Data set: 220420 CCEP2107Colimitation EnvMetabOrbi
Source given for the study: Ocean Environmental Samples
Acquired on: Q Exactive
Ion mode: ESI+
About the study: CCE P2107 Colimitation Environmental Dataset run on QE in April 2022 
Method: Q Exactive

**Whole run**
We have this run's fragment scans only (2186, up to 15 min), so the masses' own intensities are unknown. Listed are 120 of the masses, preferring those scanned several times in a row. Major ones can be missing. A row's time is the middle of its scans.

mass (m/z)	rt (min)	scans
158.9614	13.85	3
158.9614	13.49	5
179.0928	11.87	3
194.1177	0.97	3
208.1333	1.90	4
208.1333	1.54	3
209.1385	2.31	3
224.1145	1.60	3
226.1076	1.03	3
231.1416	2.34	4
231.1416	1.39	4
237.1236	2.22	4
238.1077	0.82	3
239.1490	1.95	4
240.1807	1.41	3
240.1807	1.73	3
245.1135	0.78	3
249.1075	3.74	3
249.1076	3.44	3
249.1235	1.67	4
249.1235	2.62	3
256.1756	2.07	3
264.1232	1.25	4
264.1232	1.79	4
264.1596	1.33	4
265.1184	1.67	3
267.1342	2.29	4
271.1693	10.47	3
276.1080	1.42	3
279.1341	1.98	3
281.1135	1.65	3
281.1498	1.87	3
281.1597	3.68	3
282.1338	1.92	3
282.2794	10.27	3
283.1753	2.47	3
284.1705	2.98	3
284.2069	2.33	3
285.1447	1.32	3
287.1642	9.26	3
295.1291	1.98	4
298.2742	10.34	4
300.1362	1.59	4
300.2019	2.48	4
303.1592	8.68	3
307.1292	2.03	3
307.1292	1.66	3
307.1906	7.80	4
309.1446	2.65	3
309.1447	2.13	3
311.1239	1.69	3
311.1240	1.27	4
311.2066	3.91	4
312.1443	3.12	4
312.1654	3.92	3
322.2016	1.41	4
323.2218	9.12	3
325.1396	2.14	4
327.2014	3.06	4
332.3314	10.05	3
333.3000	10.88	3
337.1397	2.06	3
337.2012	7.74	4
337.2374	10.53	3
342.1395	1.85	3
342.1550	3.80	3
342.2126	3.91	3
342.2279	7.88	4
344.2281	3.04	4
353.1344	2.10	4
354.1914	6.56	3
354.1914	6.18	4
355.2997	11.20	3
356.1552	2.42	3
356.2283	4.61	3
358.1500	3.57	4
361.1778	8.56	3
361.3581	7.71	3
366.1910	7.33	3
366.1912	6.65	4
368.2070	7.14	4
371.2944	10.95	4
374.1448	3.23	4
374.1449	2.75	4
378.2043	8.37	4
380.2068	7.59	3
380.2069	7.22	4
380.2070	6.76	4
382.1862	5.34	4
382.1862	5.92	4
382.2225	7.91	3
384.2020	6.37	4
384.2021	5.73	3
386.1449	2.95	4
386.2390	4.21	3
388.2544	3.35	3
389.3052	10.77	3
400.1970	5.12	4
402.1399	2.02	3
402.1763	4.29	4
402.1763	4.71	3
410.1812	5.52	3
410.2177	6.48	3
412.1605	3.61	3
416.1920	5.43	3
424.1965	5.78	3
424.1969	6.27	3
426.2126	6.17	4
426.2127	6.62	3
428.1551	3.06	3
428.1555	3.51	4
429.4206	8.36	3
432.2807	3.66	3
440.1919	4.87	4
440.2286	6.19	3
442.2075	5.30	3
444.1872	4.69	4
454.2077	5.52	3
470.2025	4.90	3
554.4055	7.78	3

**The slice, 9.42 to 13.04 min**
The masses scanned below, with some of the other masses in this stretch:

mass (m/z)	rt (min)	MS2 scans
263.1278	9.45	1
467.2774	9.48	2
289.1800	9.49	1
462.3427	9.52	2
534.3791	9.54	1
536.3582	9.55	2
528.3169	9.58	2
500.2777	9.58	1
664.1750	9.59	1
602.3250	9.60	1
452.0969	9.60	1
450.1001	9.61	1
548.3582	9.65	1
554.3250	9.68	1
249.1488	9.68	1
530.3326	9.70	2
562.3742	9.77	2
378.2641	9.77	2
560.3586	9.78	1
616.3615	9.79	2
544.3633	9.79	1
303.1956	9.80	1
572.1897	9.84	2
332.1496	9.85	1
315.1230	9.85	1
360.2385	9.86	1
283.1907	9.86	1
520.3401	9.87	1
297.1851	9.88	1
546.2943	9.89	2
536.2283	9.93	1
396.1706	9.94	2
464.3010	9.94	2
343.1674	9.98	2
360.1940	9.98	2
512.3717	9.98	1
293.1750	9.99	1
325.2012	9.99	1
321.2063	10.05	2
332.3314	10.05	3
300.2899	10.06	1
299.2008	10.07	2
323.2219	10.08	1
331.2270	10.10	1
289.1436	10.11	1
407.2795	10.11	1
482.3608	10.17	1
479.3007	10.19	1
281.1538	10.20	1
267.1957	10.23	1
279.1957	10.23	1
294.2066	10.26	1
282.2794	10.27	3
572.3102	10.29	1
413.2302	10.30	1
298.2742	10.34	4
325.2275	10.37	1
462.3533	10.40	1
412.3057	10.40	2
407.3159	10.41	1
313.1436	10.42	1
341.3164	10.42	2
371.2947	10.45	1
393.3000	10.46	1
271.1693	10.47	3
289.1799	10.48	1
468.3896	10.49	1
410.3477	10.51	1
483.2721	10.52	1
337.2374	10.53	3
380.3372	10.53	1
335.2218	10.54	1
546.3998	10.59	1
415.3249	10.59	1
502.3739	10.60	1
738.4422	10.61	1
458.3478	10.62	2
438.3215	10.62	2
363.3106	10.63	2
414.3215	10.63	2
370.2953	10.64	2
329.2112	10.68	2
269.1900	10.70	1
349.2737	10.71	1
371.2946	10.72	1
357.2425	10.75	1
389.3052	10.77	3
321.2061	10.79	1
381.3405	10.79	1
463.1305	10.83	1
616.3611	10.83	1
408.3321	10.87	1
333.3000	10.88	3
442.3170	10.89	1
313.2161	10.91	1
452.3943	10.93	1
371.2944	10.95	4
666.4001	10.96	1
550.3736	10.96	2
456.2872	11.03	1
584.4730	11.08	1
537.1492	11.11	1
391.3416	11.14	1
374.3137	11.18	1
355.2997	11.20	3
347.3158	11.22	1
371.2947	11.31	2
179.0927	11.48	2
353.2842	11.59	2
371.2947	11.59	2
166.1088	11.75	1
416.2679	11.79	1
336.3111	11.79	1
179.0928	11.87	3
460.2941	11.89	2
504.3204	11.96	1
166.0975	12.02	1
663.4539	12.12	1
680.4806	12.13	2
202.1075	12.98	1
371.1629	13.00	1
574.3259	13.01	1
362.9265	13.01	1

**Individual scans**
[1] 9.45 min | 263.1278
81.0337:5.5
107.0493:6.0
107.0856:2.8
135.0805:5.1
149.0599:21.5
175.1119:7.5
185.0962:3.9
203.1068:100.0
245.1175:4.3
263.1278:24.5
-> Composition C15H19O4+; not identified further. (p = 1.00).
Peak formulas, by exact mass: 81.0337 = C5H5O+; 107.0493 = C7H7O+; 135.0805 = C9H11O+; 149.0599 = C9H9O2+; 175.1119 = C12H15O+ (C3H4O3 lost); 203.1068 = C13H15O2+ (C2H4O2 lost); 245.1175 = C15H17O3+ (H2O lost); 263.1278 = precursor

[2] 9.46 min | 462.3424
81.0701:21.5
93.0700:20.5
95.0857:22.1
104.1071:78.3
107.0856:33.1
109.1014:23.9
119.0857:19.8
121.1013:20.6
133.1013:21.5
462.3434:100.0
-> Composition C24H48NO7+; not identified further. Another ion of the same compound would help confirm this. (p = 0.92).
Peak formulas, by exact mass: 81.0701 = C6H9+; 93.0700 = C7H9+; 95.0857 = C7H11+; 104.1071 = C5H14NO+; 107.0856 = C8H11+; 109.1014 = C8H13+; 119.0857 = C9H11+; 121.1013 = C9H13+; 133.1013 = C10H13+; 462.3434 = precursor

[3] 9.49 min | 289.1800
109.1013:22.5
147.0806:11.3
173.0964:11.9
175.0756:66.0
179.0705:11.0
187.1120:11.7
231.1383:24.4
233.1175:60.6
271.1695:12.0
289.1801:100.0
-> Composition C18H25O3+; not identified further. Possibly formed in the source. (p = 1.00).
Peak formulas, by exact mass: 109.1013 = C8H13+; 147.0806 = C10H11O+; 173.0964 = C12H13O+; 175.0756 = C11H11O2+; 179.0705 = C10H11O3+; 187.1120 = C13H15O+; 231.1383 = C15H19O2+ (C3H6O lost); 233.1175 = C14H17O3+ (C4H8 lost); 271.1695 = C18H23O2+ (H2O lost); 289.1801 = precursor

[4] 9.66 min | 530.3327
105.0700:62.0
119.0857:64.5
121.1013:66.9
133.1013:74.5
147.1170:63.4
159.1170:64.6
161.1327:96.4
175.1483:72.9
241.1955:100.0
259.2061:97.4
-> Composition C27H48NO9+; not identified further. (p = 0.97).
Peak formulas, by exact mass: 105.0700 = C8H9+; 119.0857 = C9H11+; 121.1013 = C9H13+; 133.1013 = C10H13+; 147.1170 = C11H15+; 159.1170 = C12H15+; 161.1327 = C12H17+; 175.1483 = C13H19+; 241.1955 = C18H25+; 259.2061 = C18H27O+

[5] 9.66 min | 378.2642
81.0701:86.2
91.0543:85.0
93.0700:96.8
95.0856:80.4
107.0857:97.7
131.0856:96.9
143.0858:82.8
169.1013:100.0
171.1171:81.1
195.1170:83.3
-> Likely formula C22H32O4 ([M+NH4]+, ion C22H36NO4+). (p = 0.93).
Peak formulas, by exact mass: 81.0701 = C6H9+; 91.0543 = C7H7+; 93.0700 = C7H9+; 95.0856 = C7H11+; 107.0857 = C8H11+; 131.0856 = C10H11+; 143.0858 = C11H11+; 169.1013 = C13H13+; 171.1171 = C13H15+; 195.1170 = C15H15+
Chance of each structure for C22H32O4 [M+NH4]+: Iloprost, CC#CCC(C)C(O)C=CC1C(O)CC2CC(=CCCCC(=O)O)CC21 (46%); other (54%)

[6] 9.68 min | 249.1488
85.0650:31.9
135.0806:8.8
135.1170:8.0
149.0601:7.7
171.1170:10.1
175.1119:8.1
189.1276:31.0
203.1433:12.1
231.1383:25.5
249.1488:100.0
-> Composition C15H21O3+; not identified further. (p = 1.00).
Peak formulas, by exact mass: 85.0650 = C5H9O+; 135.0806 = C9H11O+; 135.1170 = C10H15+; 149.0601 = C9H9O2+; 171.1170 = C13H15+ (C2H6O3 lost); 175.1119 = C12H15O+ (C3H6O2 lost); 189.1276 = C13H17O+ (C2H4O2 lost); 203.1433 = C14H19O+ (CH2O2 lost); 231.1383 = C15H19O2+ (H2O lost); 249.1488 = precursor

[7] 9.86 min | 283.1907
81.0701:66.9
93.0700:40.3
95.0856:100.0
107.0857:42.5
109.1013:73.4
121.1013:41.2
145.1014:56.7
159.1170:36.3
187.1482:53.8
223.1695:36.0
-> Composition C16H27O4+; not identified further. (p = 1.00).
Peak formulas, by exact mass: 81.0701 = C6H9+; 93.0700 = C7H9+; 95.0856 = C7H11+; 107.0857 = C8H11+; 109.1013 = C8H13+; 121.1013 = C9H13+; 187.1482 = C14H19+; 223.1695 = C14H23O2+ (C2H4O2 lost)

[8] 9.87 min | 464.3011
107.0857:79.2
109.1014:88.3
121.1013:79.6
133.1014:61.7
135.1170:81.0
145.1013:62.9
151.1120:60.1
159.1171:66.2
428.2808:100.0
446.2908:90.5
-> Likely formula C26H41NO6 ([M+H]+, ion C26H42NO6+). (p = 0.88).
Peak formulas, by exact mass: 107.0857 = C8H11+; 109.1014 = C8H13+; 121.1013 = C9H13+; 133.1014 = C10H13+; 135.1170 = C10H15+; 151.1120 = C10H15O+; 159.1171 = C12H15+; 428.2808 = C26H38NO4+ (2 H2O lost); 446.2908 = C26H40NO5+ (H2O lost)

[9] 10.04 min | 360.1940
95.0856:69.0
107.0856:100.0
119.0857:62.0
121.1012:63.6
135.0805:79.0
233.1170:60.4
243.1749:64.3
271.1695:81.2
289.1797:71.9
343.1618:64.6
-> Composition C18H31ClNO4+; not identified further. (p = 0.91).
Peak formulas, by exact mass: 95.0856 = C7H11+; 107.0856 = C8H11+; 119.0857 = C9H11+; 121.1012 = C9H13+; 135.0805 = C9H11O+; 243.1749 = C17H23O+

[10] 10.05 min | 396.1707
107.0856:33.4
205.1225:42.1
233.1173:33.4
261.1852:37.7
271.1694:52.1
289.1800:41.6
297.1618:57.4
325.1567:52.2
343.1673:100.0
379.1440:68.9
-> Composition C18H32Cl2NO4+; not identified further. (p = 0.91).
Peak formulas, by exact mass: 107.0856 = C8H11+; 205.1225 = C13H17O2+; 261.1852 = C17H25O2+; 297.1618 = C17H26ClO2+; 379.1440 = C18H29Cl2O4+ (NH3 lost)

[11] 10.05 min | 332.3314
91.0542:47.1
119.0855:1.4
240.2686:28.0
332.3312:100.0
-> Benzyl-dimethyl-tetradecylammonium, CCCCCCCCCCCCCC[N+](C)(C)Cc1ccccc1 or a close isomer (C23H42N, [M]+). (p = 0.99).
Peak formulas, by exact mass: 91.0542 = C7H7+; 240.2686 = C16H34N+ (C7H8 lost); 332.3312 = precursor

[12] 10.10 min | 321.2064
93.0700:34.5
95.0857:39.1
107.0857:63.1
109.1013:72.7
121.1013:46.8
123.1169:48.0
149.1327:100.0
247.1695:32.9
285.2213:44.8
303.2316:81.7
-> Composition C19H29O4+; not identified further. (p = 1.00).
Peak formulas, by exact mass: 93.0700 = C7H9+; 95.0857 = C7H11+; 107.0857 = C8H11+; 109.1013 = C8H13+; 121.1013 = C9H13+; 123.1169 = C9H15+; 149.1327 = C11H17+; 247.1695 = C16H23O2+ (C3H6O2 lost)

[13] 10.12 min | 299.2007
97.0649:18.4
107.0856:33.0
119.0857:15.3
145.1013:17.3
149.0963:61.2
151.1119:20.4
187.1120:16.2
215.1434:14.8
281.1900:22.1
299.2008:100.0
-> Composition C20H27O2+; not identified further. (p = 1.00).
Peak formulas, by exact mass: 97.0649 = C6H9O+; 107.0856 = C8H11+; 119.0857 = C9H11+; 149.0963 = C10H13O+; 151.1119 = C10H15O+; 187.1120 = C13H15O+; 215.1434 = C15H19O+ (C5H8O lost); 281.1900 = C20H25O+ (H2O lost); 299.2008 = precursor

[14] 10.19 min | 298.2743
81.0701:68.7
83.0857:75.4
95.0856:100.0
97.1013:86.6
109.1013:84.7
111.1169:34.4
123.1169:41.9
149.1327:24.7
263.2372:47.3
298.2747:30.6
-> Composition C18H36NO2+; not identified further. (p = 1.00).
Peak formulas, by exact mass: 81.0701 = C6H9+; 83.0857 = C6H11+; 95.0856 = C7H11+; 97.1013 = C7H13+; 109.1013 = C8H13+; 111.1169 = C8H15+; 123.1169 = C9H15+; 149.1327 = C11H17+; 263.2372 = C18H31O+ (H2O + NH3 lost); 298.2747 = precursor

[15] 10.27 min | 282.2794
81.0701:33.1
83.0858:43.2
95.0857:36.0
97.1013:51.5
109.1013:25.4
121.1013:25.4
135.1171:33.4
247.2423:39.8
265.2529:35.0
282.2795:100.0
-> Composition C18H36NO+; not identified further. Possibly formed in the source. (p = 1.00).
Peak formulas, by exact mass: 81.0701 = C6H9+; 83.0858 = C6H11+; 95.0857 = C7H11+; 97.1013 = C7H13+; 109.1013 = C8H13+; 121.1013 = C9H13+; 135.1171 = C10H15+; 247.2423 = C18H31+ (H2O + NH3 lost); 265.2529 = C18H33O+ (NH3 lost); 282.2795 = precursor

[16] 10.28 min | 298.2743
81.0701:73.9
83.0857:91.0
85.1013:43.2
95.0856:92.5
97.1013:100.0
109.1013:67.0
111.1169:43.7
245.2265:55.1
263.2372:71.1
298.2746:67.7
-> Composition C18H36NO2+; not identified further. (p = 1.00). Class: Fatty Acyls.
Peak formulas, by exact mass: 81.0701 = C6H9+; 83.0857 = C6H11+; 85.1013 = C6H13+; 95.0856 = C7H11+; 97.1013 = C7H13+; 109.1013 = C8H13+; 111.1169 = C8H15+; 245.2265 = C18H29+ (2 H2O + NH3 lost); 263.2372 = C18H31O+ (H2O + NH3 lost); 298.2746 = precursor

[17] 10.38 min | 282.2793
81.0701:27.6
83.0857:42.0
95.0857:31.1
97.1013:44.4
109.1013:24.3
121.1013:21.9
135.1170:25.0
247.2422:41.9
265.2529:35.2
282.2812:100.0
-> Lipid FA 18:1 amide (C18H35NO, [M+H]+), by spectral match.
Peak formulas, by exact mass: 81.0701 = C6H9+; 83.0857 = C6H11+; 95.0857 = C7H11+; 97.1013 = C7H13+; 109.1013 = C8H13+; 121.1013 = C9H13+; 135.1170 = C10H15+; 247.2422 = C18H31+ (H2O + NH3 lost); 265.2529 = C18H33O+ (NH3 lost); 282.2812 = precursor

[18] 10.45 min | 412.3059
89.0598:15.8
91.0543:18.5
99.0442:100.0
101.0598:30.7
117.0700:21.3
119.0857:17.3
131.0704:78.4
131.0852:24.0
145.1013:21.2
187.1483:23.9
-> Composition C23H42NO5+; not identified further. (p = 0.99).
Peak formulas, by exact mass: 91.0543 = C7H7+; 99.0442 = C5H7O2+; 101.0598 = C5H9O2+; 117.0700 = C9H9+; 119.0857 = C9H11+; 131.0704 = C6H11O3+; 131.0852 = C10H11+; 187.1483 = C14H19+

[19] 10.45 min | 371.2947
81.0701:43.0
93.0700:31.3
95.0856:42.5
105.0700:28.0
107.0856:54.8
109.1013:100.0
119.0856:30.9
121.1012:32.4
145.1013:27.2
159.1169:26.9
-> Composition C25H39O2+; not identified further. (p = 1.00).
Peak formulas, by exact mass: 81.0701 = C6H9+; 93.0700 = C7H9+; 95.0856 = C7H11+; 105.0700 = C8H9+; 107.0856 = C8H11+; 109.1013 = C8H13+; 119.0856 = C9H11+; 121.1012 = C9H13+; 159.1169 = C12H15+

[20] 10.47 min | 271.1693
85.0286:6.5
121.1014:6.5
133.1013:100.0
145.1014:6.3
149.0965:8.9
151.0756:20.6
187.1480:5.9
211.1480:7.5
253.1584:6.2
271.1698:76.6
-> Composition C18H23O2+; not identified further. (p = 0.99).
Peak formulas, by exact mass: 85.0286 = C4H5O2+; 121.1014 = C9H13+; 133.1013 = C10H13+; 149.0965 = C10H13O+; 151.0756 = C9H11O2+; 187.1480 = C14H19+ (C4H4O2 lost); 211.1480 = C16H19+ (C2H4O2 lost); 253.1584 = C18H21O+ (H2O lost); 271.1698 = precursor

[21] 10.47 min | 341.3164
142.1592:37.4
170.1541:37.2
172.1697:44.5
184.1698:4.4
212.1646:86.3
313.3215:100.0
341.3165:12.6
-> Likely formula C20H40N2O2 ([M+H]+, ion C20H41N2O2+). (p = 0.99).
Peak formulas, by exact mass: 142.1592 = C9H20N+; 170.1541 = C10H20NO+; 172.1697 = C10H22NO+; 184.1698 = C11H22NO+; 212.1646 = C12H22NO2+; 313.3215 = C19H41N2O+ (CO lost); 341.3165 = precursor

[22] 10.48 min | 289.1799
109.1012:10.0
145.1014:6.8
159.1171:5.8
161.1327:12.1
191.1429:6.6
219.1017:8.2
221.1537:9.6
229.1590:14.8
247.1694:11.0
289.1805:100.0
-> Composition C18H25O3+; not identified further. (p = 1.00).
Peak formulas, by exact mass: 109.1012 = C8H13+; 159.1171 = C12H15+; 161.1327 = C12H17+; 191.1429 = C13H19O+ (C5H6O2 lost); 219.1017 = C13H15O3+ (C5H10 lost); 221.1537 = C14H21O2+ (C4H4O lost); 229.1590 = C16H21O+ (C2H4O2 lost); 247.1694 = C16H23O2+ (C2H2O lost); 289.1805 = precursor

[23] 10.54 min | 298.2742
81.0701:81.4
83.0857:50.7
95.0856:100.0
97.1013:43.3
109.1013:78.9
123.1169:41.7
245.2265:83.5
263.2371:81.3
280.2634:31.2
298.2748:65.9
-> Composition C18H36NO2+; not identified further. (p = 1.00).
Peak formulas, by exact mass: 81.0701 = C6H9+; 83.0857 = C6H11+; 95.0856 = C7H11+; 97.1013 = C7H13+; 109.1013 = C8H13+; 123.1169 = C9H15+; 245.2265 = C18H29+ (2 H2O + NH3 lost); 263.2371 = C18H31O+ (H2O + NH3 lost); 280.2634 = C18H34NO+ (H2O lost); 298.2748 = precursor

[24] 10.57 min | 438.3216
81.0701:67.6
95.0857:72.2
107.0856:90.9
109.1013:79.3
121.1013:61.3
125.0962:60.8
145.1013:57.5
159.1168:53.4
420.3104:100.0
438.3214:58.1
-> Composition C25H44NO5+; not identified further. (p = 0.99).
Peak formulas, by exact mass: 81.0701 = C6H9+; 95.0857 = C7H11+; 107.0856 = C8H11+; 109.1013 = C8H13+; 121.1013 = C9H13+; 125.0962 = C8H13O+; 159.1168 = C12H15+; 420.3104 = C25H42NO4+ (H2O lost); 438.3214 = precursor

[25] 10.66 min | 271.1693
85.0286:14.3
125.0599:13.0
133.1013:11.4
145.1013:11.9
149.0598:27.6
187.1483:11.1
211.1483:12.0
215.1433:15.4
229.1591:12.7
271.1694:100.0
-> Composition C18H23O2+; not identified further. (p = 1.00).
Peak formulas, by exact mass: 85.0286 = C4H5O2+; 125.0599 = C7H9O2+; 133.1013 = C10H13+; 149.0598 = C9H9O2+; 187.1483 = C14H19+ (C4H4O2 lost); 211.1483 = C16H19+ (C2H4O2 lost); 215.1433 = C15H19O+ (C3H4O lost); 229.1591 = C16H21O+ (C2H2O lost); 271.1694 = precursor

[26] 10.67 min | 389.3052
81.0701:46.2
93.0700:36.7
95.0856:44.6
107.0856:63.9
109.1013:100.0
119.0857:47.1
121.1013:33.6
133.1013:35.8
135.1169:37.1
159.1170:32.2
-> Likely formula C25H40O3 ([M+H]+, ion C25H41O3+). (p = 0.71).
Peak formulas, by exact mass: 81.0701 = C6H9+; 93.0700 = C7H9+; 95.0856 = C7H11+; 107.0856 = C8H11+; 109.1013 = C8H13+; 119.0857 = C9H11+; 121.1013 = C9H13+; 133.1013 = C10H13+; 135.1169 = C10H15+; 159.1170 = C12H15+

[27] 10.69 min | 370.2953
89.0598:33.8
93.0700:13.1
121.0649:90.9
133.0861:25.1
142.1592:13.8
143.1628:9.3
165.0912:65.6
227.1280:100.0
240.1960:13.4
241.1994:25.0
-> Composition C21H40NO4+; not identified further. (p = 1.00).
Peak formulas, by exact mass: 93.0700 = C7H9+; 121.0649 = C8H9O+; 165.0912 = C10H13O2+; 227.1280 = C12H19O4+; 240.1960 = C14H26NO2+

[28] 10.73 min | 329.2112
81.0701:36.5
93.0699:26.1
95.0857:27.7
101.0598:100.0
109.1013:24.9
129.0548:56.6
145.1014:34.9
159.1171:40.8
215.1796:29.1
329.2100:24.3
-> Composition C21H29O3+; not identified further. (p = 1.00).
Peak formulas, by exact mass: 81.0701 = C6H9+; 93.0699 = C7H9+; 95.0857 = C7H11+; 101.0598 = C5H9O2+; 109.1013 = C8H13+; 129.0548 = C6H9O3+; 159.1171 = C12H15+; 215.1796 = C16H23+; 329.2100 = precursor

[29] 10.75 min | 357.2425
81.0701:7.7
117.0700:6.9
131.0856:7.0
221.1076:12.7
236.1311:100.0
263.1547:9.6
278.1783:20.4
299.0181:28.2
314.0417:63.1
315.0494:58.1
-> Tentative composition C23H33O3+. This scan alone may not settle the call. Some main peaks are unassigned, so the spectrum may be mixed.

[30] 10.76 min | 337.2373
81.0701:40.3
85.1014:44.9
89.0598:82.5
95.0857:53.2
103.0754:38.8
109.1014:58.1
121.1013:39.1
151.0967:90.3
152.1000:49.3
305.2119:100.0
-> Likely formula C20H32O4 ([M+H]+, ion C20H33O4+). (p = 0.91).
Peak formulas, by exact mass: 81.0701 = C6H9+; 85.1014 = C6H13+; 95.0857 = C7H11+; 103.0754 = C5H11O2+; 109.1014 = C8H13+; 121.1013 = C9H13+; 151.0967 = C6H15O4+; 305.2119 = C19H29O3+ (CH4O lost)

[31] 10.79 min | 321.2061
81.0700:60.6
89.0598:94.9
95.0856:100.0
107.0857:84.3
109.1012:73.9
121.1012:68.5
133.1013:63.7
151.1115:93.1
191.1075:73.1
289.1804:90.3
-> Likely formula C19H28O4 ([M+H]+, ion C19H29O4+). (p = 0.86).
Peak formulas, by exact mass: 81.0700 = C6H9+; 95.0856 = C7H11+; 107.0857 = C8H11+; 109.1012 = C8H13+; 121.1012 = C9H13+; 133.1013 = C10H13+; 151.1115 = C10H15O+; 191.1075 = C12H15O2+; 289.1804 = C18H25O3+ (CH4O lost)

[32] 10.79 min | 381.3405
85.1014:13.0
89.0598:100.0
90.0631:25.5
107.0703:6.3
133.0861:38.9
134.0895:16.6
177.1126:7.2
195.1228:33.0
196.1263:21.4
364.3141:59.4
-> Losses from the precursor: NH3 to 364.3141. By mass alone: 133.0861 C6H13O3+, 107.0703 C4H11O3+, 89.0598 C4H9O2+, 85.1014 C6H13+. Often a marker: 133.0861 (polyethylene glycol unit), 89.0598 (polyethylene glycol unit); isomers are possible.

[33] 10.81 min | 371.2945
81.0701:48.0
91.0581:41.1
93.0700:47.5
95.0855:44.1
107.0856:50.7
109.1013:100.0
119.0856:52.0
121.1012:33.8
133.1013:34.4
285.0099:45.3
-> Composition C25H39O2+; not identified further. (p = 1.00).
Peak formulas, by exact mass: 81.0701 = C6H9+; 93.0700 = C7H9+; 95.0855 = C7H11+; 107.0856 = C8H11+; 109.1013 = C8H13+; 119.0856 = C9H11+; 121.1012 = C9H13+; 133.1013 = C10H13+

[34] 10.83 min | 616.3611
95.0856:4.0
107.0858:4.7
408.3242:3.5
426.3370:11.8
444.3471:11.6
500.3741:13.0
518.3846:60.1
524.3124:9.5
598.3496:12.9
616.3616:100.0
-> Losses from the precursor: H2O to 598.3496, H3PO4 to 518.3846. By mass alone: 107.0858 C8H11+, 95.0856 C7H11+. Formula candidates: C33H55KNO7+ 0.46.

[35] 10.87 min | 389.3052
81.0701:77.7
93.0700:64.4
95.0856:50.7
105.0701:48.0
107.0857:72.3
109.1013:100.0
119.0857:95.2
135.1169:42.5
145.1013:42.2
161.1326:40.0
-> Likely formula C25H40O3 ([M+H]+, ion C25H41O3+). (p = 0.71).
Peak formulas, by exact mass: 81.0701 = C6H9+; 93.0700 = C7H9+; 95.0856 = C7H11+; 105.0701 = C8H9+; 107.0857 = C8H11+; 109.1013 = C8H13+; 119.0857 = C9H11+; 135.1169 = C10H15+; 161.1326 = C12H17+

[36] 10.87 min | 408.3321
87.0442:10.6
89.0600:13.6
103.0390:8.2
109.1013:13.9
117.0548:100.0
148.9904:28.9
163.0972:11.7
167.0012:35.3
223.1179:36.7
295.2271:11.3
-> Tentatively methyl 2-[2-[2-(2-dodecoxyethoxy)ethoxy]ethoxy]acetate, CCCCCCCCCCCCOCCOCCOCCOCC(=O)OC or a related isomer (C21H42O6, [M+NH4]+). (p = 0.51).
Peak formulas, by exact mass: 87.0442 = C4H7O2+; 103.0390 = C4H7O3+; 109.1013 = C8H13+; 117.0548 = C5H9O3+; 163.0972 = C7H15O4+; 223.1179 = C9H19O6+; 295.2271 = C18H31O3+
Chance of each structure for C21H42O6 [M+NH4]+: methyl 2-[2-[2-(2-dodecoxyethoxy)ethoxy]ethoxy]acetate, CCCCCCCCCCCCOCCOCCOCCOCC(=O)OC (35%); other (65%)

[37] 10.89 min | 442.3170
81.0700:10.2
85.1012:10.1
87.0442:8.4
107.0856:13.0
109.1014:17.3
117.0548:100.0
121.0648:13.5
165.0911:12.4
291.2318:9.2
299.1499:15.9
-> Tentatively CCCCCCCCCc1ccc(OCCOCCOCCOCC(=O)OC)cc1 or a related isomer (C24H40O6, [M+NH4]+). (p = 0.51).
Peak formulas, by exact mass: 81.0700 = C6H9+; 85.1012 = C6H13+; 87.0442 = C4H7O2+; 107.0856 = C8H11+; 109.1014 = C8H13+; 117.0548 = C5H9O3+; 121.0648 = C8H9O+; 165.0911 = C10H13O2+; 291.2318 = C19H31O2+; 299.1499 = C15H23O6+
Chance of each structure for C24H40O6 [M+NH4]+: CCCCCCCCCc1ccc(OCCOCCOCCOCC(=O)OC)cc1 (17%); other (83%)

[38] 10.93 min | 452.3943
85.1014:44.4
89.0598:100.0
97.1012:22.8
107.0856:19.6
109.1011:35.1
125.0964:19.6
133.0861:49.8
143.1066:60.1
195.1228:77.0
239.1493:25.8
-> Tentatively CCCCCCCCCCCCCCOCCOCCOCCOCCOCCO or a related isomer (C24H50O6, [M+NH4]+). (p = 0.51).
Peak formulas, by exact mass: 85.1014 = C6H13+; 97.1012 = C7H13+; 107.0856 = C8H11+; 109.1011 = C8H13+; 125.0964 = C8H13O+; 143.1066 = C8H15O2+; 195.1228 = C8H19O5+; 239.1493 = C10H23O6+
Chance of each structure for C24H50O6 [M+NH4]+: CCCCCCCCCCCCCCOCCOCCOCCOCCOCCO (26%); other (74%)

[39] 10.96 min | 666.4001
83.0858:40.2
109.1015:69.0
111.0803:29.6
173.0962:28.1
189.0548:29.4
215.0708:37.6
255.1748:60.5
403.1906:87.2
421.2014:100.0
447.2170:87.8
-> By mass alone: 111.0803 C7H11O+, 109.1015 C8H13+, 83.0858 C6H11+.

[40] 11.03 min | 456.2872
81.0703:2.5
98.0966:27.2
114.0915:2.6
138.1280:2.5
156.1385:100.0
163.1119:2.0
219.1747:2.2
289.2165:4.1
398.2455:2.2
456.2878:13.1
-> By mass alone: 156.1385 C9H18NO+, 98.0966 C6H12N+. Formula candidates: C24H43NO5P+ 0.28.

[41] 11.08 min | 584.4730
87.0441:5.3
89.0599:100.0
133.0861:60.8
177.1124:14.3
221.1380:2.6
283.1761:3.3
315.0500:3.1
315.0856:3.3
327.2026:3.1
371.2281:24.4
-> Tentatively CCCCCCCCCCCCCCOCCOCCOCCOCCOCCOCCOCCOCCO or a related isomer (C30H62O9, [M+NH4]+). (p = 0.60). Class: Organooxygen compounds.
Peak formulas, by exact mass: 87.0441 = C4H7O2+; 89.0599 = C4H9O2+; 133.0861 = C6H13O3+; 177.1124 = C8H17O4+; 371.2281 = C16H35O9+

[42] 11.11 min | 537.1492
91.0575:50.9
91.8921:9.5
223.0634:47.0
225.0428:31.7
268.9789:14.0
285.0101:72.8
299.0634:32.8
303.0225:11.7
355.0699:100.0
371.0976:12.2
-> Reads as siloxane background ion. (p = 0.95)

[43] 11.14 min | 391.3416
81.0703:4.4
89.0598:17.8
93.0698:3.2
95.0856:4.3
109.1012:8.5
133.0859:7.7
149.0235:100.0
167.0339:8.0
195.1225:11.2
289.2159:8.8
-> Composition C22H47O5+; not identified further.

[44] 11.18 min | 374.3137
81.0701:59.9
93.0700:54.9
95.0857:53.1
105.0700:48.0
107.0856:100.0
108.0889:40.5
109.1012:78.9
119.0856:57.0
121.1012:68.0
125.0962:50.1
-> Tentative composition C25H41O2+. What was isolated is the M+1 isotope of that ion. (p = 0.90)

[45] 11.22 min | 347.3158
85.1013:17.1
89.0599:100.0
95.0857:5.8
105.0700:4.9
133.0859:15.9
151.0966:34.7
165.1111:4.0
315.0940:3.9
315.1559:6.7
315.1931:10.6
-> Likely 2-[2-(2-tetradecoxyethoxy)ethoxy]ethanol, CCCCCCCCCCCCCCOCCOCCOCCO or a close isomer (C20H42O4, [M+H]+). (p = 0.71). Class: Organooxygen compounds.
Peak formulas, by exact mass: 85.1013 = C6H13+; 95.0857 = C7H11+; 105.0700 = C8H9+; 151.0966 = C6H15O4+

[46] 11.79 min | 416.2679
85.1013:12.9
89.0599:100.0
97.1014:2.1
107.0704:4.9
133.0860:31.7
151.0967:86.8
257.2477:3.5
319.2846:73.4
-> Likely 2-[2-(2-dodecoxyethoxy)ethoxy]ethyl hydrogen sulfate, CCCCCCCCCCCCOCCOCCOCCOS(=O)(=O)O or a close isomer (C18H38O7S, [M+NH4]+). (p = 0.70). Class: Organic sulfuric acids and derivatives.
Peak formulas, by exact mass: 85.1013 = C6H13+; 89.0599 = C4H9O2+; 107.0704 = C4H11O3+; 133.0860 = C6H13O3+; 151.0967 = C6H15O4+; 319.2846 = C18H39O4+ (H3NO3S lost)

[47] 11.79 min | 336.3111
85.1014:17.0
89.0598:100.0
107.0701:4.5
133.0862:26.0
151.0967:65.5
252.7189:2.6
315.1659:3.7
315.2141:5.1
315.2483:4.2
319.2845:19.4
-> Likely Triethylene Glycol Monododecyl Ether, CCCCCCCCCCCCOCCOCCOCCO or a close isomer (C18H38O4, [M+NH4]+). (p = 0.72).
Peak formulas, by exact mass: 85.1014 = C6H13+; 107.0701 = C4H11O3+; 151.0967 = C6H15O4+; 319.2845 = C18H39O4+ (NH3 lost)

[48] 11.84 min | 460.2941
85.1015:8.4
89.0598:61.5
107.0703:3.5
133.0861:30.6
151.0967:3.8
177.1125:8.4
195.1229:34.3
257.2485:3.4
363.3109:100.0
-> Likely CCCCCCCCCCCCOCCOCCOCCOCCOS(=O)(=O)O or a close isomer (C20H42O8S, [M+NH4]+). (p = 0.75).
Peak formulas, by exact mass: 85.1015 = C6H13+; 89.0598 = C4H9O2+; 133.0861 = C6H13O3+; 177.1125 = C8H17O4+; 195.1229 = C8H19O5+; 363.3109 = C20H43O5+ (H3NO3S lost)

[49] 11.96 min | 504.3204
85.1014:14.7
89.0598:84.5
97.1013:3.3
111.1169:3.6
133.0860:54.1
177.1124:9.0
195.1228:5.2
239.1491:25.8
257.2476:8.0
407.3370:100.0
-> Likely C12-alkyl-5-ethoxy-sulfate, CCCCCCCCCCCCOCCOCCOCCOCCOCCOS(=O)(=O)O or a close isomer (C22H46O9S, [M+NH4]+). (p = 0.74). Class: Organic sulfuric acids and derivatives.
Peak formulas, by exact mass: 85.1014 = C6H13+; 89.0598 = C4H9O2+; 133.0860 = C6H13O3+; 177.1124 = C8H17O4+; 195.1228 = C8H19O5+; 239.1491 = C10H23O6+; 257.2476 = C16H33O2+; 407.3370 = C22H47O6+ (H3NO3S lost)

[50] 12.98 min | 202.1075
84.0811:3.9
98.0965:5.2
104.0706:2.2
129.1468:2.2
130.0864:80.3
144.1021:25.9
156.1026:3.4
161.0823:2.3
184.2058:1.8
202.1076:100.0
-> Likely formula C9H15NO4 ([M+H]+, ion C9H16NO4+). (p = 0.80).
Peak formulas, by exact mass: 84.0811 = C5H10N+; 98.0965 = C6H12N+; 130.0864 = C6H12NO2+ (C3H4O2 lost); 144.1021 = C7H14NO2+ (C2H2O2 lost); 156.1026 = C8H14NO2+ (CH2O2 lost); 202.1076 = precursor

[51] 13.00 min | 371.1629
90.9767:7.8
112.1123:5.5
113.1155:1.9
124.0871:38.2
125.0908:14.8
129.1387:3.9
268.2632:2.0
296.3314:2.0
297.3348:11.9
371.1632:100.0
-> By mass alone: 129.1387 C7H17N2+, 124.0871 C6H10N3+, 112.1123 C7H14N+.

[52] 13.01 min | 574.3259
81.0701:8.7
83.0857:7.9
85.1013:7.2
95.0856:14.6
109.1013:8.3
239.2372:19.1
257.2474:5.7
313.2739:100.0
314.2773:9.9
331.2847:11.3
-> Tentatively the lipid SQMG 16:0 (C25H48O11S, [M+NH4]+). (p = 0.59).
Peak formulas, by exact mass: 81.0701 = C6H9+; 83.0857 = C6H11+; 85.1013 = C6H13+; 95.0856 = C7H11+; 109.1013 = C8H13+; 239.2372 = C16H31O+; 257.2474 = C16H33O2+; 313.2739 = C19H37O3+; 331.2847 = C19H39O4+

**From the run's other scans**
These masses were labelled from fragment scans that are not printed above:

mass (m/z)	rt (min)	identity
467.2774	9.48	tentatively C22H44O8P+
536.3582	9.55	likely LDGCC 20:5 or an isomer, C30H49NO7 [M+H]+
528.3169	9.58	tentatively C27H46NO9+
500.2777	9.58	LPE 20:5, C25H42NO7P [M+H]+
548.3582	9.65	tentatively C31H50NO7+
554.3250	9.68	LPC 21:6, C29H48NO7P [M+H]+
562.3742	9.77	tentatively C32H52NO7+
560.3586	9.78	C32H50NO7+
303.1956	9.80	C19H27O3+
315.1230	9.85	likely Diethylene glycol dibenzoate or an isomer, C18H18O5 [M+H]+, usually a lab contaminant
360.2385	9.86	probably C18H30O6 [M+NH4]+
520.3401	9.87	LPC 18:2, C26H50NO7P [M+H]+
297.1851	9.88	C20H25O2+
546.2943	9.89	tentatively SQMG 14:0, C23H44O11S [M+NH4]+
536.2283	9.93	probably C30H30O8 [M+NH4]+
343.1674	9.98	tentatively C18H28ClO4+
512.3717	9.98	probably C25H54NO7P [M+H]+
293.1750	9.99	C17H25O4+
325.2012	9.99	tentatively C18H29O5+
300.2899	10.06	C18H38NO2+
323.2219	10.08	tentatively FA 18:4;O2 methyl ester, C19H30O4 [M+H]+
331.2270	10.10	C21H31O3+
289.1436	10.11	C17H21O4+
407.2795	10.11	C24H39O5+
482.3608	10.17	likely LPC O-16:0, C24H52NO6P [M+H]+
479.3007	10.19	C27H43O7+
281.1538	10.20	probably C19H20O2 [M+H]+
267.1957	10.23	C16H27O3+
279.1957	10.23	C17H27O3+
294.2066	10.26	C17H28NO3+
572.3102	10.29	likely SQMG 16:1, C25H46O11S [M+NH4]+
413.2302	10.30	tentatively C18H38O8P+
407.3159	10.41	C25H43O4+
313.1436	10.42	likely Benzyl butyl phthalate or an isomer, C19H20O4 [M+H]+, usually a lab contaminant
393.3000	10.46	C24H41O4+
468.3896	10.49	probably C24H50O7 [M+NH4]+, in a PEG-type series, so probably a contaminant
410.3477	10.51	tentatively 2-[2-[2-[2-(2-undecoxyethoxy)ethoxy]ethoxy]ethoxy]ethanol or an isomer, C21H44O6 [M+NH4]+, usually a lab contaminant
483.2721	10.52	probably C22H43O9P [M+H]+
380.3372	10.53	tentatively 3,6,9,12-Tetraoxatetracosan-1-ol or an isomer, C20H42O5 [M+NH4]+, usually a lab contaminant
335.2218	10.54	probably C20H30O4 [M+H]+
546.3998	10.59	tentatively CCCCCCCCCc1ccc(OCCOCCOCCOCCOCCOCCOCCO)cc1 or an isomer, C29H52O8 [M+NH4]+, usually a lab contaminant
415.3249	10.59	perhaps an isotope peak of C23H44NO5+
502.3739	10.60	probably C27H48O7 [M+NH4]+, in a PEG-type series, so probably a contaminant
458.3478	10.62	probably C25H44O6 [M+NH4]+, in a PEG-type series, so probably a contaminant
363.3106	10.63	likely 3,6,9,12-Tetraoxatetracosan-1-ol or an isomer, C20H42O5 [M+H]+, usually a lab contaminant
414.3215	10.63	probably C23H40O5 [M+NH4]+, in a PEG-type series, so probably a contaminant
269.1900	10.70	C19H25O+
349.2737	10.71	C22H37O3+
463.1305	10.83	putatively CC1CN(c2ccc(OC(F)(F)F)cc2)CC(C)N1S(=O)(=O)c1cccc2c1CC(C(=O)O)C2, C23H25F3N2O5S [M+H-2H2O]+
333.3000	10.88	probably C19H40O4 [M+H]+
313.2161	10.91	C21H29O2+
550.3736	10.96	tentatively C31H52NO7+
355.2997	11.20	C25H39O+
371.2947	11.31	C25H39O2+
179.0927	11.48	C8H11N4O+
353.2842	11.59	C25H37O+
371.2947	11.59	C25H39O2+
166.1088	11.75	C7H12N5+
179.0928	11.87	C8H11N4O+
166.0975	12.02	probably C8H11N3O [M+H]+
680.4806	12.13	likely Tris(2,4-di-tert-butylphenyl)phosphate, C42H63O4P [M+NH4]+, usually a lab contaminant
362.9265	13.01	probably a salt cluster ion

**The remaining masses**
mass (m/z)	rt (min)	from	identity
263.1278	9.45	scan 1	C15H19O4+
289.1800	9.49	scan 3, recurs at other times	C18H25O3+ (perhaps background, or a peak's tail)
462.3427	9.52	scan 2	probably C24H48NO7+
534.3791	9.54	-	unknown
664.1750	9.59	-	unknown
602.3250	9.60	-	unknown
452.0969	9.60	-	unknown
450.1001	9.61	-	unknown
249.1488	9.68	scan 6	C15H21O3+
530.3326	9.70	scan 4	C27H48NO9+
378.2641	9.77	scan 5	probably C22H32O4 [M+NH4]+
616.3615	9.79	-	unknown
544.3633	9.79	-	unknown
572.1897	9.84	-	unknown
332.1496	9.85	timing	probably [M+NH4]+ of the molecule that gives 315.1230 (likely Diethylene glycol dibenzoate or an isomer), usually a lab contaminant
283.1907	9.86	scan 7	C16H27O4+
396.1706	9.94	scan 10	C18H32Cl2NO4+
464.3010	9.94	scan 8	probably C26H41NO6 [M+H]+
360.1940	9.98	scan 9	C18H31ClNO4+
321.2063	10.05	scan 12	C19H29O4+
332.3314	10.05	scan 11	Benzyl-dimethyl-tetradecylammonium or an isomer, C23H42N [M]+, usually a lab contaminant
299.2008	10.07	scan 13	C20H27O2+
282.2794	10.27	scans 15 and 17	putatively FA 18:1 amide, C18H35NO [M+H]+, usually a lab contaminant
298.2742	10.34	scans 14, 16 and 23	C18H36NO2+
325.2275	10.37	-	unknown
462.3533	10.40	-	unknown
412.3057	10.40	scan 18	C23H42NO5+
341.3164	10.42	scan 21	probably C20H40N2O2 [M+H]+
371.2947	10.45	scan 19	C25H39O2+
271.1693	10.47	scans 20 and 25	C18H23O2+
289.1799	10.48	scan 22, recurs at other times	C18H25O3+ (perhaps background, or a peak's tail)
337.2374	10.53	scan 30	probably C20H32O4 [M+H]+
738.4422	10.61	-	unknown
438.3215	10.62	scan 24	C25H44NO5+
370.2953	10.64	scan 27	C21H40NO4+, in a PEG-type series, so probably a contaminant
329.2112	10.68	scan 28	C21H29O3+
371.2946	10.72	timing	probably [M+H-H2O]+ of the molecule that gives 389.3052 (C25H40O3)
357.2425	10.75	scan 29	tentatively C23H33O3+ (the spectrum may be mixed)
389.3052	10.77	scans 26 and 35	probably C25H40O3 [M+H]+
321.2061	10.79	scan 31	probably C19H28O4 [M+H]+
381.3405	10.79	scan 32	unknown
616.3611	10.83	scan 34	unknown
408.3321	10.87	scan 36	tentatively methyl 2-[2-[2-(2-dodecoxyethoxy)ethoxy]ethoxy]acetate or an isomer, C21H42O6 [M+NH4]+, usually a lab contaminant
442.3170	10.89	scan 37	tentatively CCCCCCCCCc1ccc(OCCOCCOCCOCC(=O)OC)cc1 or an isomer, C24H40O6 [M+NH4]+, usually a lab contaminant
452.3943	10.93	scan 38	tentatively CCCCCCCCCCCCCCOCCOCCOCCOCCOCCO or an isomer, C24H50O6 [M+NH4]+, usually a lab contaminant
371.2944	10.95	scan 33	C25H39O2+
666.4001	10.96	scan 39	unknown
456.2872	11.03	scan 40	unknown
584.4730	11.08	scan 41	tentatively CCCCCCCCCCCCCCOCCOCCOCCOCCOCCOCCOCCOCCO or an isomer, C30H62O9 [M+NH4]+, usually a lab contaminant
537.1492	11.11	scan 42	probably a siloxane background ion
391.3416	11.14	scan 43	probably C22H47O5+
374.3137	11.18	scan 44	perhaps an isotope peak of C25H41O2+
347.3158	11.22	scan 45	likely 2-[2-(2-tetradecoxyethoxy)ethoxy]ethanol or an isomer, C20H42O4 [M+H]+, usually a lab contaminant
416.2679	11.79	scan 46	likely 2-[2-(2-dodecoxyethoxy)ethoxy]ethyl hydrogen sulfate or an isomer, C18H38O7S [M+NH4]+, usually a lab contaminant
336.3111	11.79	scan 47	likely Triethylene Glycol Monododecyl Ether or an isomer, C18H38O4 [M+NH4]+, usually a lab contaminant
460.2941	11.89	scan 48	likely CCCCCCCCCCCCOCCOCCOCCOCCOS(=O)(=O)O or an isomer, C20H42O8S [M+NH4]+, usually a lab contaminant
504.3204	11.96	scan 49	likely C12-alkyl-5-ethoxy-sulfate or an isomer, C22H46O9S [M+NH4]+, usually a lab contaminant
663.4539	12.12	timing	probably [M+H]+ of the molecule that gives 680.4806 (likely Tris(2,4-di-tert-butylphenyl)phosphate), usually a lab contaminant
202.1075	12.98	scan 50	probably C9H15NO4 [M+H]+
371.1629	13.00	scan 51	unknown
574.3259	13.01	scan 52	tentatively SQMG 16:0, C25H48O11S [M+NH4]+

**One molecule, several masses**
- At 9.85 min, 2 masses probably come from one molecule, likely Diethylene glycol dibenzoate or an isomer (C18H18O5), usually a lab contaminant: 315.1230 [M+H]+ and 332.1496 [M+NH4]+.
- At 10.77 min, 2 masses probably come from one molecule, C25H40O3: 389.3052 [M+H]+ and 371.2946 [M+H-H2O]+.
- At 12.13 min, 2 masses probably come from one molecule, likely Tris(2,4-di-tert-butylphenyl)phosphate (C42H63O4P), usually a lab contaminant: 680.4806 [M+NH4]+ and 663.4539 [M+H]+.